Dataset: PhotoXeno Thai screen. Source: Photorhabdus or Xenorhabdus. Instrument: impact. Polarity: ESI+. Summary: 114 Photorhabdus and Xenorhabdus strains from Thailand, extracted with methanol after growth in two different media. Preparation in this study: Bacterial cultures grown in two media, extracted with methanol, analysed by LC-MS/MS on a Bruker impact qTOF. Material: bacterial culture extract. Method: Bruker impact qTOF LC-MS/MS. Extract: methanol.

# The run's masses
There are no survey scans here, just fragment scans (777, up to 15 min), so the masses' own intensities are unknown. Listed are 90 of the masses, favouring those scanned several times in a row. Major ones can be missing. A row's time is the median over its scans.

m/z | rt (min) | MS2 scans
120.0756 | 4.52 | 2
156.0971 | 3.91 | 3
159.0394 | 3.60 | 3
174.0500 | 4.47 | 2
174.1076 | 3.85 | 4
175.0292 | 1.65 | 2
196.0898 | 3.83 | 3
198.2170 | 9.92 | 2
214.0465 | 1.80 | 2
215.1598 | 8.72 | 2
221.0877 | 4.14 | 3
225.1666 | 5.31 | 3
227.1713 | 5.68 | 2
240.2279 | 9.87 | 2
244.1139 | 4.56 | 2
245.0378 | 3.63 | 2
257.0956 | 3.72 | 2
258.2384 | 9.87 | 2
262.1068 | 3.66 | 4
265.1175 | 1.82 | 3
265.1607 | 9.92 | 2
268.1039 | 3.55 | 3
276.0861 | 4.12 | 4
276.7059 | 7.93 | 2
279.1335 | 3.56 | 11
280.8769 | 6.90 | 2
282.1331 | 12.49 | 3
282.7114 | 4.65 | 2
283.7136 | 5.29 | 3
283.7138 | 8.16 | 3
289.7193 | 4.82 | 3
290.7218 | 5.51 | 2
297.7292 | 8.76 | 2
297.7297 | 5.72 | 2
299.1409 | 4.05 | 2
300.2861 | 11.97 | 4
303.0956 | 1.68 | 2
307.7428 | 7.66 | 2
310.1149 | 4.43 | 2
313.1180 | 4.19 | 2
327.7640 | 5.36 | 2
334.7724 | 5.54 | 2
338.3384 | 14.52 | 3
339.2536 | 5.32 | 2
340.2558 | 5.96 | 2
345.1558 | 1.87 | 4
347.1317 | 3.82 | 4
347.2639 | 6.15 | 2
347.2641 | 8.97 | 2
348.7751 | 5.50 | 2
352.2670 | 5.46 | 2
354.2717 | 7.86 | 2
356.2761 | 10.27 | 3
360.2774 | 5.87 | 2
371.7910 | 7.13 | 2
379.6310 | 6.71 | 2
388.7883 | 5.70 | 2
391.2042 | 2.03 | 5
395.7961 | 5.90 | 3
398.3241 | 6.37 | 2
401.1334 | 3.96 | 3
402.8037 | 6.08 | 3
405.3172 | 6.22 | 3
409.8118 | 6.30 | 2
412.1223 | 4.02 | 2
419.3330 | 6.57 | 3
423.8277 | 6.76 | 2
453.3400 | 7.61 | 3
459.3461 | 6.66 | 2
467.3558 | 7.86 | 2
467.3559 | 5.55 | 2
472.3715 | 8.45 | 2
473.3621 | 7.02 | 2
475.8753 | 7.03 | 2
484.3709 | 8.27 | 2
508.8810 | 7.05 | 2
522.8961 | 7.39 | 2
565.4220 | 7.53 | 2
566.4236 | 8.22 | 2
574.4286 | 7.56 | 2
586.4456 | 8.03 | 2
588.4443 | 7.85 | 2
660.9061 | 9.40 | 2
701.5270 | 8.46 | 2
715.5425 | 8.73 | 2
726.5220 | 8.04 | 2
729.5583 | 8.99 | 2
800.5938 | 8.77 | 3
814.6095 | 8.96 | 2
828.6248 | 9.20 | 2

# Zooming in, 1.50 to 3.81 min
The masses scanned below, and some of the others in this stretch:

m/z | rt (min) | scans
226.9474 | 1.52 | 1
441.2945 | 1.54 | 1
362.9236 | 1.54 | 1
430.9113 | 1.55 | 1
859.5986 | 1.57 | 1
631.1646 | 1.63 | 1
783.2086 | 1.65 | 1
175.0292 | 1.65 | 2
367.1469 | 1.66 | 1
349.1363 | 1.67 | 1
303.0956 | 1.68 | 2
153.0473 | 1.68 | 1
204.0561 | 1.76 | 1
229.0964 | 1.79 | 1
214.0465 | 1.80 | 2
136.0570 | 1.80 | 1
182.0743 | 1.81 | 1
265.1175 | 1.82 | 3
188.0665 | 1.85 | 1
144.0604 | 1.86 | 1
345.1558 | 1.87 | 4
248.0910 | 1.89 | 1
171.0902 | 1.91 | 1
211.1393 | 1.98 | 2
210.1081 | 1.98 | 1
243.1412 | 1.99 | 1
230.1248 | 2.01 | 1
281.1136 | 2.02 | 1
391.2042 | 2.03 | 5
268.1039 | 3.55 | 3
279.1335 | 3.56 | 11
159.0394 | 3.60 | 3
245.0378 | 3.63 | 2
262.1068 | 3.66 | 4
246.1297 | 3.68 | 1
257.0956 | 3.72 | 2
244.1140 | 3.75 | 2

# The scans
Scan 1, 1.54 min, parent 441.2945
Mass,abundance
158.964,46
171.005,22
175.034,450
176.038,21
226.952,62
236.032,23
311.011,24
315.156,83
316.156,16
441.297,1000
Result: Assigned product ions: 315.156 C17H24NaO4+, 175.034 C8H8NaO3+. Tentatively Diisononyl phthalate, CC(C)CCCCCCOC(=O)c1ccccc1C(=O)OCCCCCCC(C)C or a related isomer (C26H42O4, [M+Na]+). Estimated probability 0.51. Class: Benzene and substituted derivatives.

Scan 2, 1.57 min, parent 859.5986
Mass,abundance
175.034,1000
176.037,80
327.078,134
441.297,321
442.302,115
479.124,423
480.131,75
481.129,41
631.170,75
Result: Elutes with scan 1, and together they fit one molecule, C26H42O4, as [M+Na]+ there and [2M+Na]+ here. The ion is then C52H84NaO8+.
Ranked candidates for C26H42O4 [2M+Na]+: Diisononyl phthalate, CC(C)CCCCCCOC(=O)c1ccccc1C(=O)OCCCCCCC(C)C 21% | bis(2,4-dimethylheptyl) benzene-1,2-dicarboxylate, CCCC(C)CC(C)COC(=O)c1ccccc1C(=O)OCC(C)CC(C)CCC 8% | Bis(3,5,5-trimethylhexyl) phthalate, CC(CCOC(=O)c1ccccc1C(=O)OCCC(C)CC(C)(C)C)CC(C)(C)C 7% | Dinonyl phthalate, CCCCCCCCCOC(=O)c1ccccc1C(=O)OCCCCCCCCC 4% | bis(2,6-dimethylheptyl) benzene-1,2-dicarboxylate, CC(C)CCCC(C)COC(=O)c1ccccc1C(=O)OCC(C)CCCC(C)C 3% | none of these 57%

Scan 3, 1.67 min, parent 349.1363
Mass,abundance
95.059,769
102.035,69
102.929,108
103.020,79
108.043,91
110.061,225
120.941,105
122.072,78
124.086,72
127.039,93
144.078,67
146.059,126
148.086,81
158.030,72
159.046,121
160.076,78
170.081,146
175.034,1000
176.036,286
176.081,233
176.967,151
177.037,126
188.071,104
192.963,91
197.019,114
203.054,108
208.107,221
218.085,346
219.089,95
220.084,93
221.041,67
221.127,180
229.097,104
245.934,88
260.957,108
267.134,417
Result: Mass differences fit C8H13NO5 to 146.059. Tentatively 1-beta-D-Glucopyranosyl-L-tryptophan, NC(Cc1cn(C2OC(CO)C(O)C(O)C2O)c2ccccc12)C(=O)O or a related isomer (C17H22N2O7, [M+H-H2O]+). Another ion of the same compound would help confirm this. Estimated probability 0.55.

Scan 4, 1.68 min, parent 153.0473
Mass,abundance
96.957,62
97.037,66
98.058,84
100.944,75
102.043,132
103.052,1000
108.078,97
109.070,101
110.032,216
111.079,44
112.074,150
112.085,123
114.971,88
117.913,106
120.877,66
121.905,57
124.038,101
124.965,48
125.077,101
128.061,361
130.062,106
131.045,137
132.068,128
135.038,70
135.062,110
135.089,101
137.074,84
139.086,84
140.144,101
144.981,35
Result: Unassigned.

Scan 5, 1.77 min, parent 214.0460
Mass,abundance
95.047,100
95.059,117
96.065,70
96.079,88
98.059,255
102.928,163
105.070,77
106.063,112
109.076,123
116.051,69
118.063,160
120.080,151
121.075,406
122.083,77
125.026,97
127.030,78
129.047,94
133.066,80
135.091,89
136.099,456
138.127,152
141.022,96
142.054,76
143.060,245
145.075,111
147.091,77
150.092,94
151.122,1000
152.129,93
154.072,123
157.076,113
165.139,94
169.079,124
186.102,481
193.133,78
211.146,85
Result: Ion formula probably C10H9NNaO3+. Another ion of the same compound would help confirm this. Much of the strong signal is not assigned to this ion.

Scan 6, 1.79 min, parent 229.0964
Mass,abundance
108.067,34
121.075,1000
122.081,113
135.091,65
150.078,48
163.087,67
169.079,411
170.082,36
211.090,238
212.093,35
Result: Ion formula probably C13H13N2O2+. Estimated probability 0.63.

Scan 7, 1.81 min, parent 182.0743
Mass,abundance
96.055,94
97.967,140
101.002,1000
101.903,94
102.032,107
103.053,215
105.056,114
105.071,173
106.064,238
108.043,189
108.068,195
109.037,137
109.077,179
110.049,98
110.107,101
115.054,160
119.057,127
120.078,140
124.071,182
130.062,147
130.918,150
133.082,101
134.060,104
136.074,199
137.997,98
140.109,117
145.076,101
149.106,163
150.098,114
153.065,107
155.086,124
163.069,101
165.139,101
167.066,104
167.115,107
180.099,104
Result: No confident match or formula.

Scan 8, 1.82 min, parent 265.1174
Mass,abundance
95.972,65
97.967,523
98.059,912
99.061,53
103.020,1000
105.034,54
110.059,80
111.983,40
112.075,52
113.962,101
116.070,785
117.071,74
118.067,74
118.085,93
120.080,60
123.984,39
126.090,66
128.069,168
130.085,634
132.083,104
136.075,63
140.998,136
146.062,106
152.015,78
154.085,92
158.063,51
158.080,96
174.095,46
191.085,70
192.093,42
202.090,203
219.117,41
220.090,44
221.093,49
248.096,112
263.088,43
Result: By mass alone: 118.085 C5H12NO2+, 116.070 C5H10NO2+. Ranked ion formulas (unconfirmed): C10H21N2O4S+ 0.10.

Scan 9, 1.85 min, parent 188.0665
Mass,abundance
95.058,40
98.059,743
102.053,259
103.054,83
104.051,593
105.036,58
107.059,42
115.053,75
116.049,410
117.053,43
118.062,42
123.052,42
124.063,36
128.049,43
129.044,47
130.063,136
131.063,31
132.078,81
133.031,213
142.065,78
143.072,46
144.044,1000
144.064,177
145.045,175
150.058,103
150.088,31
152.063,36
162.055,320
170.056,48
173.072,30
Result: Ion formula probably C9H11NNaO2+. Another ion of the same compound would help confirm this.

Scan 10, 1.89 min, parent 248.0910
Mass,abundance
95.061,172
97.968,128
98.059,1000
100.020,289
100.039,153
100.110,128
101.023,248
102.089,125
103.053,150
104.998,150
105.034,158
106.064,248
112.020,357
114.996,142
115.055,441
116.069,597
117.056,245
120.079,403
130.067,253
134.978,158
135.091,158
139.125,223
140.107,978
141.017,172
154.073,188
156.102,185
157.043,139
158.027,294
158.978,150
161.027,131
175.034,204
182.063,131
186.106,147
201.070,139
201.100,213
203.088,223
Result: By mass alone: 116.069 C5H10NO2+, 100.110 C6H14N+, 95.061 C5H7N2+. Ranked ion formulas (unconfirmed): C10H18NO4S+ 0.19.

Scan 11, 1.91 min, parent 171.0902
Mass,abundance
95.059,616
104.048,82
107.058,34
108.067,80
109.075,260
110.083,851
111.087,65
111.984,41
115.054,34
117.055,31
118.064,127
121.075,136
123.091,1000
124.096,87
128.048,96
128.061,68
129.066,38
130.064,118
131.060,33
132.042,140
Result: Ion formula probably C11H11N2+. Another ion of the same compound would help confirm this.

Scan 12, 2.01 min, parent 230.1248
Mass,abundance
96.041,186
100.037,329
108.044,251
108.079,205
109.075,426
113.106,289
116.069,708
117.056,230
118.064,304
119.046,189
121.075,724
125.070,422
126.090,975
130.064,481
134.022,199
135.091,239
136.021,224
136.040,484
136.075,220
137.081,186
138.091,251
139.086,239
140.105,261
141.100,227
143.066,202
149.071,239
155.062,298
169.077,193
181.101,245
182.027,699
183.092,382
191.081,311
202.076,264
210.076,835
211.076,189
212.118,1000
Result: By mass alone: 113.106 C6H13N2+. Ranked ion formulas (unconfirmed): C13H16N3O+ 0.09.

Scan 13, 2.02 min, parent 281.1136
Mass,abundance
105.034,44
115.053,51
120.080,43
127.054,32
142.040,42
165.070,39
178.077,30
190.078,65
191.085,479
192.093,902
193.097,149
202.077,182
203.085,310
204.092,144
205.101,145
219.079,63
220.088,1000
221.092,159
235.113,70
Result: Ion formula probably C13H17N2O5+. This scan alone may not settle the call. Much of the strong signal is not assigned to this ion.

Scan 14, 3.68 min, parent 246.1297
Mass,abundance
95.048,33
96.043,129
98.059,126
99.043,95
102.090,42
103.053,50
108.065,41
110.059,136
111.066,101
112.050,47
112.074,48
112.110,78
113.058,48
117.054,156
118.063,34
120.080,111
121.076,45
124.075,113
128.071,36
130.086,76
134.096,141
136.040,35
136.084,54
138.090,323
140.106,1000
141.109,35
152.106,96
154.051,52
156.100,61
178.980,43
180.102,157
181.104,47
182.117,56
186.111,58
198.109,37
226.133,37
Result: By mass alone: 112.110 C7H14N+. Ranked ion formulas (unconfirmed): C11H20NO5+ 0.78. If right, neutral C11H19NO5, [M+H]+.

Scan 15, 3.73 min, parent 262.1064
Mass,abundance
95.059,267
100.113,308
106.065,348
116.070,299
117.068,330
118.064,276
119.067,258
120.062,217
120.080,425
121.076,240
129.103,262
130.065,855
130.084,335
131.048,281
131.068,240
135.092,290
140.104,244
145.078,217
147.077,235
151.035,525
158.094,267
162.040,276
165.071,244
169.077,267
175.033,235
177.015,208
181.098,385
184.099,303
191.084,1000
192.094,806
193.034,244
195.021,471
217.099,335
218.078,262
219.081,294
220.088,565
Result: Mass differences fit C5H8O4 to 130.065. By mass alone: 129.103 C6H13N2O+, 116.070 C5H10NO2+, 100.113 C6H14N+.

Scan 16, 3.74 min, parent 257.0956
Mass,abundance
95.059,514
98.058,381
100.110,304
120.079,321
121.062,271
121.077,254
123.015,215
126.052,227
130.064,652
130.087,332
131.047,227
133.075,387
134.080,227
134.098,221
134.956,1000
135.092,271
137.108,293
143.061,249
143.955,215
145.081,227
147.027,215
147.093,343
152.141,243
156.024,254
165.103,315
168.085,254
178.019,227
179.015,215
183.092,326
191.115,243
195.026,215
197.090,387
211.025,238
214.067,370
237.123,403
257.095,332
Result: By mass alone: 137.108 C8H13N2+, 100.110 C6H14N+.

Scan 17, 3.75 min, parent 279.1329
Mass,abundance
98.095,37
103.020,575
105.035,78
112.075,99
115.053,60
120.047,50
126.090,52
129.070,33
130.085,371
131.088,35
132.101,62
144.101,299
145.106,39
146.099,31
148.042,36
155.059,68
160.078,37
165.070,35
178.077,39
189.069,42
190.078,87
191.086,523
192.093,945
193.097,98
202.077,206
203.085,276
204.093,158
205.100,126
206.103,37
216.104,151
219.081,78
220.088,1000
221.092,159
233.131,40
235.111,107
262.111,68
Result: Ranked ion formulas (unconfirmed): C11H23N2O4S+ 0.11.

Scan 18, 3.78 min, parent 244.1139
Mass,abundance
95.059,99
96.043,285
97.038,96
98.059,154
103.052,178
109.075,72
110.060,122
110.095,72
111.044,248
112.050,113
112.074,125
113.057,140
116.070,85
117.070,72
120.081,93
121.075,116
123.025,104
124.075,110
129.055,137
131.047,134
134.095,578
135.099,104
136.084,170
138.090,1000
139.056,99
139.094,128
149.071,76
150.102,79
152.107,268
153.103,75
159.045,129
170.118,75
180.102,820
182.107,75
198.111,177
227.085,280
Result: Mass differences fit CH2O2 to 198.111, C5H8O4 to 112.074. Ion formula probably C11H18NO5+. This spectrum alone may not be enough to confirm it. Estimated probability 0.60.

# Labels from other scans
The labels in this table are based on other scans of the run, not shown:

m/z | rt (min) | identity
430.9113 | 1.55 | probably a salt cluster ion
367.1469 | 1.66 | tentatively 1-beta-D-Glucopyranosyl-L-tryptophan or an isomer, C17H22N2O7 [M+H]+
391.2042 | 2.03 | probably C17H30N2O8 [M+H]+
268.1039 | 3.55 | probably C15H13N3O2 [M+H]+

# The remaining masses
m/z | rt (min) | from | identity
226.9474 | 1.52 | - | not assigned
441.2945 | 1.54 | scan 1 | tentatively Diisononyl phthalate or an isomer, C26H42O4 [M+Na]+, usually a lab contaminant
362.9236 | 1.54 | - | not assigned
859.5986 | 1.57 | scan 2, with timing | probably [2M+Na]+ of the molecule that gives 441.2945 (tentatively Diisononyl phthalate or an isomer), usually a lab contaminant
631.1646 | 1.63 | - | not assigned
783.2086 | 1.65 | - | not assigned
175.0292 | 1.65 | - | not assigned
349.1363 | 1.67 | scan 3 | tentatively 1-beta-D-Glucopyranosyl-L-tryptophan or an isomer, C17H22N2O7 [M+H-H2O]+
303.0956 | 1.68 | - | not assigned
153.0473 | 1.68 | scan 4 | not assigned
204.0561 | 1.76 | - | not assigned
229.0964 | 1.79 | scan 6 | tentatively C13H13N2O2+
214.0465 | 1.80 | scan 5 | tentatively C10H9NNaO3+ (the spectrum may be mixed)
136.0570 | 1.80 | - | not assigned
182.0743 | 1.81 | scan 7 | not assigned
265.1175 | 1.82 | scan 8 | not assigned
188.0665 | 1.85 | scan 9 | tentatively C9H11NNaO2+
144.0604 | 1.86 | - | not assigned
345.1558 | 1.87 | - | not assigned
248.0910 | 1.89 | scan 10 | not assigned
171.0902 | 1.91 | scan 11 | tentatively C11H11N2+
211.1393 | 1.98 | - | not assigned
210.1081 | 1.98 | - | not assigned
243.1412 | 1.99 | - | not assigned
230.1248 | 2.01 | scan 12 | not assigned
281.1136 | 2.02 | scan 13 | tentatively C13H17N2O5+ (the spectrum may be mixed)
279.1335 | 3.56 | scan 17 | not assigned
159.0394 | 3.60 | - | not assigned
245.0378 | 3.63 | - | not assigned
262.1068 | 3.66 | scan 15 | not assigned
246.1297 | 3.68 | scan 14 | not assigned
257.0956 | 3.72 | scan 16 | not assigned
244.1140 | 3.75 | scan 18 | tentatively C11H18NO5+

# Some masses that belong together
- At 1.54 min, 2 masses probably come from one molecule, tentatively Diisononyl phthalate or an isomer (C26H42O4), usually a lab contaminant: 441.2945 [M+Na]+ and 859.5986 [2M+Na]+.